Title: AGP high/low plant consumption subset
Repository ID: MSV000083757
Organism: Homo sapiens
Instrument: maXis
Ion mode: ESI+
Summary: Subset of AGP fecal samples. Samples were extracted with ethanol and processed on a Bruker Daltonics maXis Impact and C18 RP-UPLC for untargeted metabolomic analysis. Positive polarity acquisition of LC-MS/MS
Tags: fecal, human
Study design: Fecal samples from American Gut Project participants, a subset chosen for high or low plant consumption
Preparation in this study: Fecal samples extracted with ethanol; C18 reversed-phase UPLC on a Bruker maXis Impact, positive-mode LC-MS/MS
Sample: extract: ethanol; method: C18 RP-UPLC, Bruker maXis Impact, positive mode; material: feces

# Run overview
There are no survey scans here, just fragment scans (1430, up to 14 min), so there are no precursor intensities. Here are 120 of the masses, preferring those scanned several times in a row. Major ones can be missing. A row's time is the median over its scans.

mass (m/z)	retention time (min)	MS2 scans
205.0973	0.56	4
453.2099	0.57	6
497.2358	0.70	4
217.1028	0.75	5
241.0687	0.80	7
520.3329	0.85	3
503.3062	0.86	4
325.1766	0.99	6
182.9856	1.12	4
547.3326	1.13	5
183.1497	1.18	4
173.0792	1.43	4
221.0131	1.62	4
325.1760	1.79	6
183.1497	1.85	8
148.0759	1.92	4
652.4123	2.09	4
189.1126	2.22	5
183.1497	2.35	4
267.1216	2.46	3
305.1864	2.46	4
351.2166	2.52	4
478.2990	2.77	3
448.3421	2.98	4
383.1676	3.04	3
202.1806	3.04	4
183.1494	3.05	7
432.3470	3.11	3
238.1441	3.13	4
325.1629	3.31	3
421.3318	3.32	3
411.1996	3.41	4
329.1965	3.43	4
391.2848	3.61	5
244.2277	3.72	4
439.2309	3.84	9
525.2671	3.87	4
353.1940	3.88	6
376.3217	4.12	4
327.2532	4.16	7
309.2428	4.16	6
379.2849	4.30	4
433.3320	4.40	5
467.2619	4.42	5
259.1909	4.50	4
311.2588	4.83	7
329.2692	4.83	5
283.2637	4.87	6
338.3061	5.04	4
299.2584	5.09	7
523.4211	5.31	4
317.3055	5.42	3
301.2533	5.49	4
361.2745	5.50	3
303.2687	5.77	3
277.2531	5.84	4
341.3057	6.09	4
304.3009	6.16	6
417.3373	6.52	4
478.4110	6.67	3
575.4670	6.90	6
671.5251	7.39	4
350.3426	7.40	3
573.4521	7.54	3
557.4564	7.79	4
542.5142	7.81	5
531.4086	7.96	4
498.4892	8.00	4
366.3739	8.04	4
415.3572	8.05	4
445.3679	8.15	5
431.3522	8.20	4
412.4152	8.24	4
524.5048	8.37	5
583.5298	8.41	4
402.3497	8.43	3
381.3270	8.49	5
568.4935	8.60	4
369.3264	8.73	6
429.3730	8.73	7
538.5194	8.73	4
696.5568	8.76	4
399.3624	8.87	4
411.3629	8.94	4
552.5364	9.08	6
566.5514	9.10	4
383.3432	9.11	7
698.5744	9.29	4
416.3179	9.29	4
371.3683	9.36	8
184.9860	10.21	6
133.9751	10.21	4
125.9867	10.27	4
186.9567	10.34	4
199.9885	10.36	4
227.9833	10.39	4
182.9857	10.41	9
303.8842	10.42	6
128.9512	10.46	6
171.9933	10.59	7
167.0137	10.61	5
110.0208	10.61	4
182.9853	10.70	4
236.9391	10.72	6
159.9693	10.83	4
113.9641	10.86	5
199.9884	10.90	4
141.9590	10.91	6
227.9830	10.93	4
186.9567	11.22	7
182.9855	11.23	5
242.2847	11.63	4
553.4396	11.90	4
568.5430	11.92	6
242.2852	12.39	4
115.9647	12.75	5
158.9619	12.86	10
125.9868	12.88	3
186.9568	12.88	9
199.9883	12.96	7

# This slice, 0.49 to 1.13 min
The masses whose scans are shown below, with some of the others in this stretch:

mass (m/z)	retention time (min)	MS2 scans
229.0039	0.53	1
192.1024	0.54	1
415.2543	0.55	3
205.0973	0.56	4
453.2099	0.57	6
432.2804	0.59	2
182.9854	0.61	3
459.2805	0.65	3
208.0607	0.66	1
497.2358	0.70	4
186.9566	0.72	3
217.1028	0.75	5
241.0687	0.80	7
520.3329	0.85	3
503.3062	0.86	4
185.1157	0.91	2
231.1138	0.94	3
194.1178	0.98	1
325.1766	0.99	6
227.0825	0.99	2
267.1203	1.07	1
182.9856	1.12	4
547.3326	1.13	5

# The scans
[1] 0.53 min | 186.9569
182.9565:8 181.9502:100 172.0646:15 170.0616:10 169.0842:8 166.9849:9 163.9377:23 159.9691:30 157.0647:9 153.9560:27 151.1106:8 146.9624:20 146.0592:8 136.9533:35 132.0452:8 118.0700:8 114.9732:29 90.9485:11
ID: Reads as inorganic or metal-containing ion. Confidence 0.65.

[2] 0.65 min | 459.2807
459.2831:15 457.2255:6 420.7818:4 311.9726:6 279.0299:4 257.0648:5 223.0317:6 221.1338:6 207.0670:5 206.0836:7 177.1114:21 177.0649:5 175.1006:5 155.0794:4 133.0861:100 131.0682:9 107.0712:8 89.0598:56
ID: [M+H]+ of C20H42O11, probably decaethylene glycol, OCCOCCOCCOCCOCCOCCOCCOCCOCCOCCO. Confidence 0.82. Class: Organooxygen compounds.
Ranked candidates for C20H42O11 [M+H]+: decaethylene glycol, OCCOCCOCCOCCOCCOCCOCCOCCOCCOCCO: 82% | something else: 18%
Peak formulas, by exact mass: 459.2831 = C20H43O11+ precursor | 221.1338 = C17H17+ | 207.0670 = C11H11O4+ | 133.0861 = C6H13O3+ from *CCOCCOCCO | 107.0712 = C4H11O3+ from *OCCOCCO | 89.0598 = C4H9O2+ from *CCOCCO

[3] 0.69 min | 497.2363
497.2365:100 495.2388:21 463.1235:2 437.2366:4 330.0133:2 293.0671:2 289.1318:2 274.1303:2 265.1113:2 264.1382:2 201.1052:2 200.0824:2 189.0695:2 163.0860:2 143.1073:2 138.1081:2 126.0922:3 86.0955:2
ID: Elutes with scan 2, and the two masses fit one molecule, C20H42O11, as [M+H]+ there and [M+K]+ here. The ion is then C20H42KO11+.

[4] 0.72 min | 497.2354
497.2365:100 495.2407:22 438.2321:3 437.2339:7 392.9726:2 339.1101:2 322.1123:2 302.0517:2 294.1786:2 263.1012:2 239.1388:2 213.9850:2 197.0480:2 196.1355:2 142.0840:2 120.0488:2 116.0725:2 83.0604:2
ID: Elutes with scan 2, and the two masses fit one molecule, C20H42O11, as [M+H]+ there and [M+K]+ here. From this scan alone: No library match. Formula: undetermined. Small ions: 83.0604 C4H7N2+.

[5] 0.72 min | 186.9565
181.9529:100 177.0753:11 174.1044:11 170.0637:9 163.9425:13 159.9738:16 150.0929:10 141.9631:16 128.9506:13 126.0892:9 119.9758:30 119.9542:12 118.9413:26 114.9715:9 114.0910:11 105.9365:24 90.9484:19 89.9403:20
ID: Reads as inorganic or metal-containing ion. Confidence 0.65.

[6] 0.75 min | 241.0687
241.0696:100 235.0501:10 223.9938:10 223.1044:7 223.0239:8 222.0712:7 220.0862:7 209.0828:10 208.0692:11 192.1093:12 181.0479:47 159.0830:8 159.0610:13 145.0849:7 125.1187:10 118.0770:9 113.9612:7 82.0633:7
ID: [M+Na]+ of C9H14O6; best candidate, uncertain: triacetin, CC(=O)OCC(COC(C)=O)OC(C)=O.

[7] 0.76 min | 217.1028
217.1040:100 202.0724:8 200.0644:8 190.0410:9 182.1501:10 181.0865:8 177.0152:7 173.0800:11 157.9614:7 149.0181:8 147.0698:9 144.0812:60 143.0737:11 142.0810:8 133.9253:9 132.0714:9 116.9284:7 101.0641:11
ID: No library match. Formula: undetermined.

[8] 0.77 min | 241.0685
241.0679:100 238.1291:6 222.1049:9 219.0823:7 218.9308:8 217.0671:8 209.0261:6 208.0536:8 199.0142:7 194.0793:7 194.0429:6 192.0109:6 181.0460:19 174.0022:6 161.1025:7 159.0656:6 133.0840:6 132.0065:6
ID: Ion formula probably C9H14NaO6+. This scan alone may not settle the call.

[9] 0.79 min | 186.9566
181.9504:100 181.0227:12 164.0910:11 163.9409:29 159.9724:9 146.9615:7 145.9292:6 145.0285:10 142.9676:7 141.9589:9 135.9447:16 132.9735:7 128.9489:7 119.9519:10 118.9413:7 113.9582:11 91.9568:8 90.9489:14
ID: Reads as inorganic or metal-containing ion. Confidence 0.65.

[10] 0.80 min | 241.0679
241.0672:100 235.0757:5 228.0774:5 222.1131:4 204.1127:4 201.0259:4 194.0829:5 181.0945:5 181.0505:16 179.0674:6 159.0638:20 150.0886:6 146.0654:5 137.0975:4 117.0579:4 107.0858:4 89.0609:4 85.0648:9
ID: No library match. Formula: undetermined. Small ions: 85.0648 C5H9O+.

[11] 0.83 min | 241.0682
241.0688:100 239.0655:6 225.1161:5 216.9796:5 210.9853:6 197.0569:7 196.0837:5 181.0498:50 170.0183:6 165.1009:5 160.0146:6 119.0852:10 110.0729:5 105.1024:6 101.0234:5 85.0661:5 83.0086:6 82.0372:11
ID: [M+Na]+ of C9H14O6; best candidate, uncertain: triacetin, CC(=O)OCC(COC(C)=O)OC(C)=O. Confidence 0.58.
Ranked candidates for C9H14O6 [M+Na]+: triacetin, CC(=O)OCC(COC(C)=O)OC(C)=O: 58% | something else: 42%
Peak formulas, by exact mass: 241.0688 = C9H14NaO6+ precursor | 181.0498 = C9H9O4+ | 101.0234 = C4H5O3+ | 85.0661 = C5H9O+

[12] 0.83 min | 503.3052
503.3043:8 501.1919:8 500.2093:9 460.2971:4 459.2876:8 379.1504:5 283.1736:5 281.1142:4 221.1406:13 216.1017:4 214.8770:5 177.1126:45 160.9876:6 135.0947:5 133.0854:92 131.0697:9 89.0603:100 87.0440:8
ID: [M+H]+ of C22H46O12; best candidate, uncertain: undecaethylene glycol, OCCOCCOCCOCCOCCOCCOCCOCCOCCOCCOCCO. This scan alone may not settle the call. Confidence 0.68.
Ranked candidates for C22H46O12 [M+H]+: undecaethylene glycol, OCCOCCOCCOCCOCCOCCOCCOCCOCCOCCOCCO: 68% | something else: 32%
Peak formulas, by exact mass: 503.3043 = C22H47O12+ precursor | 177.1126 = C8H17O4+ | 89.0603 = C4H9O2+ | 87.0440 = C4H7O2+

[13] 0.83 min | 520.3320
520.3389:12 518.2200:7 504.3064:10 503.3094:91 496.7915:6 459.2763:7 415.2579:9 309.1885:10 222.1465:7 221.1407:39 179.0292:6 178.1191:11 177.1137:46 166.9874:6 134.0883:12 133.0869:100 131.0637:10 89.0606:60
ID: Comes out with scan 12, and together they fit one molecule, C22H46O12, as [M+H]+ there and [M+NH4]+ here. [M+NH4]+ of C22H46O12, probably undecaethylene glycol, OCCOCCOCCOCCOCCOCCOCCOCCOCCOCCOCCO. This scan alone may not settle the call. Confidence 0.78.
Ranked candidates for C22H46O12 [M+NH4]+: undecaethylene glycol, OCCOCCOCCOCCOCCOCCOCCOCCOCCOCCOCCO: 78% | CCOC(O)COCCOCCOCCOCCOCCOCCOCCOCCOCCO: 3% | something else: 19%
Peak formulas, by exact mass: 520.3389 = C22H50NO12+ precursor | 503.3094 = C22H47O12+ (loss of NH3) | 177.1137 = C8H17O4+ from *CCOCCOCCOCCO | 133.0869 = C6H13O3+ from *CCOCCOCCO | 89.0606 = C4H9O2+ from *CCOCCO

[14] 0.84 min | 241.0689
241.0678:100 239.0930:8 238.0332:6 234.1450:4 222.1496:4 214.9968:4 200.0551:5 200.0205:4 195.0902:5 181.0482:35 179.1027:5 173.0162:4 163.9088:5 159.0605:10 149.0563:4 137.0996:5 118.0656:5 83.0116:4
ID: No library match. Formula: undetermined. Precursor loses C2H4O2 to 181.0482. Small ions: 118.0656 C8H8N+.

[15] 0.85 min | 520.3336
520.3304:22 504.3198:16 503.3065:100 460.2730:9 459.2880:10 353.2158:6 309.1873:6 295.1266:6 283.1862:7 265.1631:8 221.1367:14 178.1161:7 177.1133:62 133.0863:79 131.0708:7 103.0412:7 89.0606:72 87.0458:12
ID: Appears at about the same time as scan 12, and together they fit one molecule, C22H46O12, as [M+H]+ there and [M+NH4]+ here. That would make the ion C22H50NO12+.
Peak formulas, by exact mass: 520.3304 = C22H50NO12+ precursor | 177.1133 = C8H17O4+ | 133.0863 = C6H13O3+ | 131.0708 = C6H11O3+ | 89.0606 = C4H9O2+

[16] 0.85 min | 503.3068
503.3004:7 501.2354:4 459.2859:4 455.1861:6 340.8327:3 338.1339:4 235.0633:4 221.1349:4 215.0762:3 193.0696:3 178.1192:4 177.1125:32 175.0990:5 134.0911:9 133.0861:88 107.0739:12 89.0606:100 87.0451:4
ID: Appears at about the same time as scan 13, and the two masses fit one molecule, C22H46O12, as [M+NH4]+ there and [M+H]+ here. [M+H]+ of C22H46O12, probably undecaethylene glycol, OCCOCCOCCOCCOCCOCCOCCOCCOCCOCCOCCO. Confidence 0.78. Class: Organooxygen compounds. This scan alone may not settle the call.
Ranked candidates for C22H46O12 [M+H]+: undecaethylene glycol, OCCOCCOCCOCCOCCOCCOCCOCCOCCOCCOCCO: 78% | something else: 22%
Peak formulas, by exact mass: 177.1125 = C8H17O4+ from *CCOCCOCCOCCO | 133.0861 = C6H13O3+ from *CCOCCOCCO | 89.0606 = C4H9O2+ from *CCOCCO | 87.0451 = C4H7O2+

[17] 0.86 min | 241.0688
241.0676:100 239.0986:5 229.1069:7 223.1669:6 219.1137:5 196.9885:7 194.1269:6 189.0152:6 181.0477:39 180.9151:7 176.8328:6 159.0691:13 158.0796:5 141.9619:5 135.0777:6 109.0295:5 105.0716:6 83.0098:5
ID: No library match. Formula: undetermined. Precursor loses C2H4O2 to 181.0477.

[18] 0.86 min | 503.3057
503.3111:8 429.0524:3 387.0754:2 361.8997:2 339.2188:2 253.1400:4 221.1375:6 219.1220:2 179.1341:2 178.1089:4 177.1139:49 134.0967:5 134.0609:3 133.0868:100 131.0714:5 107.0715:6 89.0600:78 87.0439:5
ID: Comes out with scan 13, and the two masses fit one molecule, C22H46O12, as [M+NH4]+ there and [M+H]+ here. [M+H]+ of C22H46O12, probably undecaethylene glycol, OCCOCCOCCOCCOCCOCCOCCOCCOCCOCCOCCO. This scan alone may not settle the call. Confidence 0.72.
Ranked candidates for C22H46O12 [M+H]+: undecaethylene glycol, OCCOCCOCCOCCOCCOCCOCCOCCOCCOCCOCCO: 72% | something else: 28%
Peak formulas, by exact mass: 503.3111 = C22H47O12+ precursor | 177.1139 = C8H17O4+ from *CCOCCOCCOCCO | 133.0868 = C6H13O3+ from *CCOCCOCCO | 131.0714 = C6H11O3+ | 107.0715 = C4H11O3+ from *OCCOCCO | 89.0600 = C4H9O2+ from *CCOCCO | 87.0439 = C4H7O2+

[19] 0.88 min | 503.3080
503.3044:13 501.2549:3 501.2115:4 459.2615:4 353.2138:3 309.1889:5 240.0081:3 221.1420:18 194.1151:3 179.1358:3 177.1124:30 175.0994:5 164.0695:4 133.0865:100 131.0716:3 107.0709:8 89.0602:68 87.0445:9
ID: Comes out with scan 13, and together they fit one molecule, C22H46O12, as [M+NH4]+ there and [M+H]+ here. [M+H]+ of C22H46O12; best candidate, uncertain: undecaethylene glycol, OCCOCCOCCOCCOCCOCCOCCOCCOCCOCCOCCO. Confidence 0.65. Class: Organooxygen compounds.
Ranked candidates for C22H46O12 [M+H]+: undecaethylene glycol, OCCOCCOCCOCCOCCOCCOCCOCCOCCOCCOCCO: 65% | something else: 35%
Peak formulas, by exact mass: 503.3044 = C22H47O12+ precursor | 177.1124 = C8H17O4+ | 133.0865 = C6H13O3+ | 107.0709 = C4H11O3+ | 89.0602 = C4H9O2+ | 87.0445 = C4H7O2+

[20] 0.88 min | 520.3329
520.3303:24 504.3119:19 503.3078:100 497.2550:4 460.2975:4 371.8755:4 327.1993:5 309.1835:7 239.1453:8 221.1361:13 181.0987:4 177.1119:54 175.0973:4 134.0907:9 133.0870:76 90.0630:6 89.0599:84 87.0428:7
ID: Comes out with scan 12, and the two masses fit one molecule, C22H46O12, as [M+H]+ there and [M+NH4]+ here. [M+NH4]+ of C22H46O12, probably undecaethylene glycol, OCCOCCOCCOCCOCCOCCOCCOCCOCCOCCOCCO. This scan alone may not settle the call. Confidence 0.78.
Ranked candidates for C22H46O12 [M+NH4]+: undecaethylene glycol, OCCOCCOCCOCCOCCOCCOCCOCCOCCOCCOCCO: 78% | CCOC(O)COCCOCCOCCOCCOCCOCCOCCOCCOCCO: 3% | something else: 19%
Peak formulas, by exact mass: 520.3303 = C22H50NO12+ precursor | 503.3078 = C22H47O12+ (loss of NH3) | 177.1119 = C8H17O4+ from *CCOCCOCCOCCO | 175.0973 = C8H15O4+ | 133.0870 = C6H13O3+ from *CCOCCOCCO | 89.0599 = C4H9O2+ from *CCOCCO

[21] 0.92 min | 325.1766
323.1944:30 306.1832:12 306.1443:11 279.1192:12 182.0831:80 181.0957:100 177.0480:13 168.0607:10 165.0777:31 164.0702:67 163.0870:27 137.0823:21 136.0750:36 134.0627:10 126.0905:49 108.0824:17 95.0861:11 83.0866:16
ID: Ion formula probably C16H25N2O5+.

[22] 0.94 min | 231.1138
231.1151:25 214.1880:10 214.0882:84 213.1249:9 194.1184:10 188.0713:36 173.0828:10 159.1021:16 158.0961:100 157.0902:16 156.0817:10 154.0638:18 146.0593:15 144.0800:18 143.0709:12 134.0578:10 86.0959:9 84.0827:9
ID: Ion formula probably C13H15N2O2+. This scan alone may not settle the call.

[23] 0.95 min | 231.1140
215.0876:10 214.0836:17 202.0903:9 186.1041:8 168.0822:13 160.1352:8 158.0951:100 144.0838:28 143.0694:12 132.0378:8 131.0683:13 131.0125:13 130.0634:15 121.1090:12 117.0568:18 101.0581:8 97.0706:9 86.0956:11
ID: Ion formula probably C13H15N2O2+. This spectrum alone may not be enough to confirm it.

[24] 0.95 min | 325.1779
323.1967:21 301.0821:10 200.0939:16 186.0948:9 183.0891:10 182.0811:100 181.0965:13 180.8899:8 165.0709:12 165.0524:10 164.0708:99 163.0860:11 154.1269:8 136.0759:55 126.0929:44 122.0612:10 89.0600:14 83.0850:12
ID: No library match. Formula: undetermined. Small ions: 136.0759 C8H10NO+, 89.0600 C4H9O2+. Often a marker: 136.0759 (tyrosine immonium); isomers are possible.

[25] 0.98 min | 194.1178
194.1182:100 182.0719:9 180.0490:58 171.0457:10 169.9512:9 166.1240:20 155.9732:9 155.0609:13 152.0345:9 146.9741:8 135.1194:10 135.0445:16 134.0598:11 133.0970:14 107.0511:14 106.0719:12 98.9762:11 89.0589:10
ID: Likely formula C11H15NO2 ([M+H]+, ion C11H16NO2+).

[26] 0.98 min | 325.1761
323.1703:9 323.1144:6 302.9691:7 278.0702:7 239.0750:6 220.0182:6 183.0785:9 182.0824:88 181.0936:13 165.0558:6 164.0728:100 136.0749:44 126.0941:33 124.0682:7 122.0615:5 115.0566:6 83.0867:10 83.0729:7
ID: Ion formula probably C16H25N2O5+.

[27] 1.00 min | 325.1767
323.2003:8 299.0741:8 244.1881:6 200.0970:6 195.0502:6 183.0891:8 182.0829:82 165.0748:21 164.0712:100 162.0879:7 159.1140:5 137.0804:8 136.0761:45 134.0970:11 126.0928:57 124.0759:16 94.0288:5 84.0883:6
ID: Ion formula probably C16H25N2O5+. This scan alone may not settle the call. Confidence 0.77.
Peak formulas, by exact mass: 164.0712 = C9H10NO2+ | 159.1140 = C7H15N2O2+ | 136.0761 = C8H10NO+ | 134.0970 = C9H12N+ | 126.0928 = C7H12NO+ | 124.0759 = C7H10NO+ | 94.0288 = C5H4NO+

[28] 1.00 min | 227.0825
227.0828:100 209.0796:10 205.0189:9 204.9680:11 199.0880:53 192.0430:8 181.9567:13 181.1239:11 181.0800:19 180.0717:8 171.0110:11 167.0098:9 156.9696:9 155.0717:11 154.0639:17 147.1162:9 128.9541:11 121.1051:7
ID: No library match. Formula: undetermined. Precursor loses CO to 199.0880, HPO3 to 147.1162.

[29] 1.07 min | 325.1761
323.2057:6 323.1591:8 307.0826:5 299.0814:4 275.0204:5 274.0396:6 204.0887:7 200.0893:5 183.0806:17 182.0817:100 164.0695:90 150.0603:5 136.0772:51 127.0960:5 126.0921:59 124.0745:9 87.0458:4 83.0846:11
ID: Ion formula probably C16H25N2O5+. This scan alone may not settle the call. Confidence 0.80.
Peak formulas, by exact mass: 183.0806 = C13H11O+ | 182.0817 = C9H12NO3+ | 136.0772 = C8H10NO+ | 126.0921 = C7H12NO+

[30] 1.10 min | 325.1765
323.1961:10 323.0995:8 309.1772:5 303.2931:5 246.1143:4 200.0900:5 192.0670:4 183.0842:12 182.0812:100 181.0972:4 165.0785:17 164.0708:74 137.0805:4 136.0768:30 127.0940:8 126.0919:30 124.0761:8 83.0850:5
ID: Ion formula probably C16H25N2O5+. This scan alone may not settle the call. Confidence 0.81.
Peak formulas, by exact mass: 192.0670 = C10H10NO3+ | 182.0812 = C9H12NO3+ | 181.0972 = C9H13N2O2+ | 165.0785 = C9H11NO2+• | 164.0708 = C9H10NO2+ | 136.0768 = C8H10NO+ | 126.0919 = C7H12NO+ | 124.0761 = C7H10NO+ | 83.0850 = C6H11+

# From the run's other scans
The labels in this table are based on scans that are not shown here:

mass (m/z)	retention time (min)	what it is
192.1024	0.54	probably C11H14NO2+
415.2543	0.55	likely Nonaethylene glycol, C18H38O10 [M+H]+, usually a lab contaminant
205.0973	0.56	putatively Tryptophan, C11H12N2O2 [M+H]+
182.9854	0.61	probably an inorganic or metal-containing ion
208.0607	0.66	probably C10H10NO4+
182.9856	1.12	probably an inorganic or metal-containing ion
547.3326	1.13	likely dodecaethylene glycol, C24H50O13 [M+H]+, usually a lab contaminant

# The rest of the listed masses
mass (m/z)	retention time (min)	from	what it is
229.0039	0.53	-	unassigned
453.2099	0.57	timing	probably [M+K]+ of the molecule that gives 415.2543 (likely Nonaethylene glycol), usually a lab contaminant
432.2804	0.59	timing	probably [M+NH4]+ of the molecule that gives 415.2543 (likely Nonaethylene glycol), usually a lab contaminant
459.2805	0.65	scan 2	likely decaethylene glycol, C20H42O11 [M+H]+, usually a lab contaminant
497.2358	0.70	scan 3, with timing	probably [M+K]+ of the molecule that gives 459.2805 (likely decaethylene glycol), usually a lab contaminant
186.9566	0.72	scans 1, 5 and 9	probably an inorganic or metal-containing ion
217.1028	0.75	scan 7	unassigned
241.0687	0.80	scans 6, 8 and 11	tentatively triacetin, C9H14O6 [M+Na]+
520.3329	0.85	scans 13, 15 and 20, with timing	probably [M+NH4]+ of the molecule that gives 503.3062 (likely undecaethylene glycol), usually a lab contaminant
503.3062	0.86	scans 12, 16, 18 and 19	likely undecaethylene glycol, C22H46O12 [M+H]+, usually a lab contaminant
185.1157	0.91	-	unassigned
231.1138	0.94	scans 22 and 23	tentatively C13H15N2O2+
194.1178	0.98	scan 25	probably C11H15NO2 [M+H]+
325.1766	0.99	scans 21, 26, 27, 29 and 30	tentatively C16H25N2O5+
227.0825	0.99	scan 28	unassigned
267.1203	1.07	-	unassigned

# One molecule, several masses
- At 0.55 min, 3 masses probably come from one molecule, likely Nonaethylene glycol (C18H38O10), usually a lab contaminant: 415.2543 [M+H]+, 432.2804 [M+NH4]+ and 453.2099 [M+K]+.
- At 0.65 min, 2 masses probably come from one molecule, likely decaethylene glycol (C20H42O11), usually a lab contaminant: 459.2805 [M+H]+ and 497.2358 [M+K]+.
- At 0.86 min, 2 masses probably come from one molecule, likely undecaethylene glycol (C22H46O12), usually a lab contaminant: 503.3062 [M+H]+ and 520.3329 [M+NH4]+.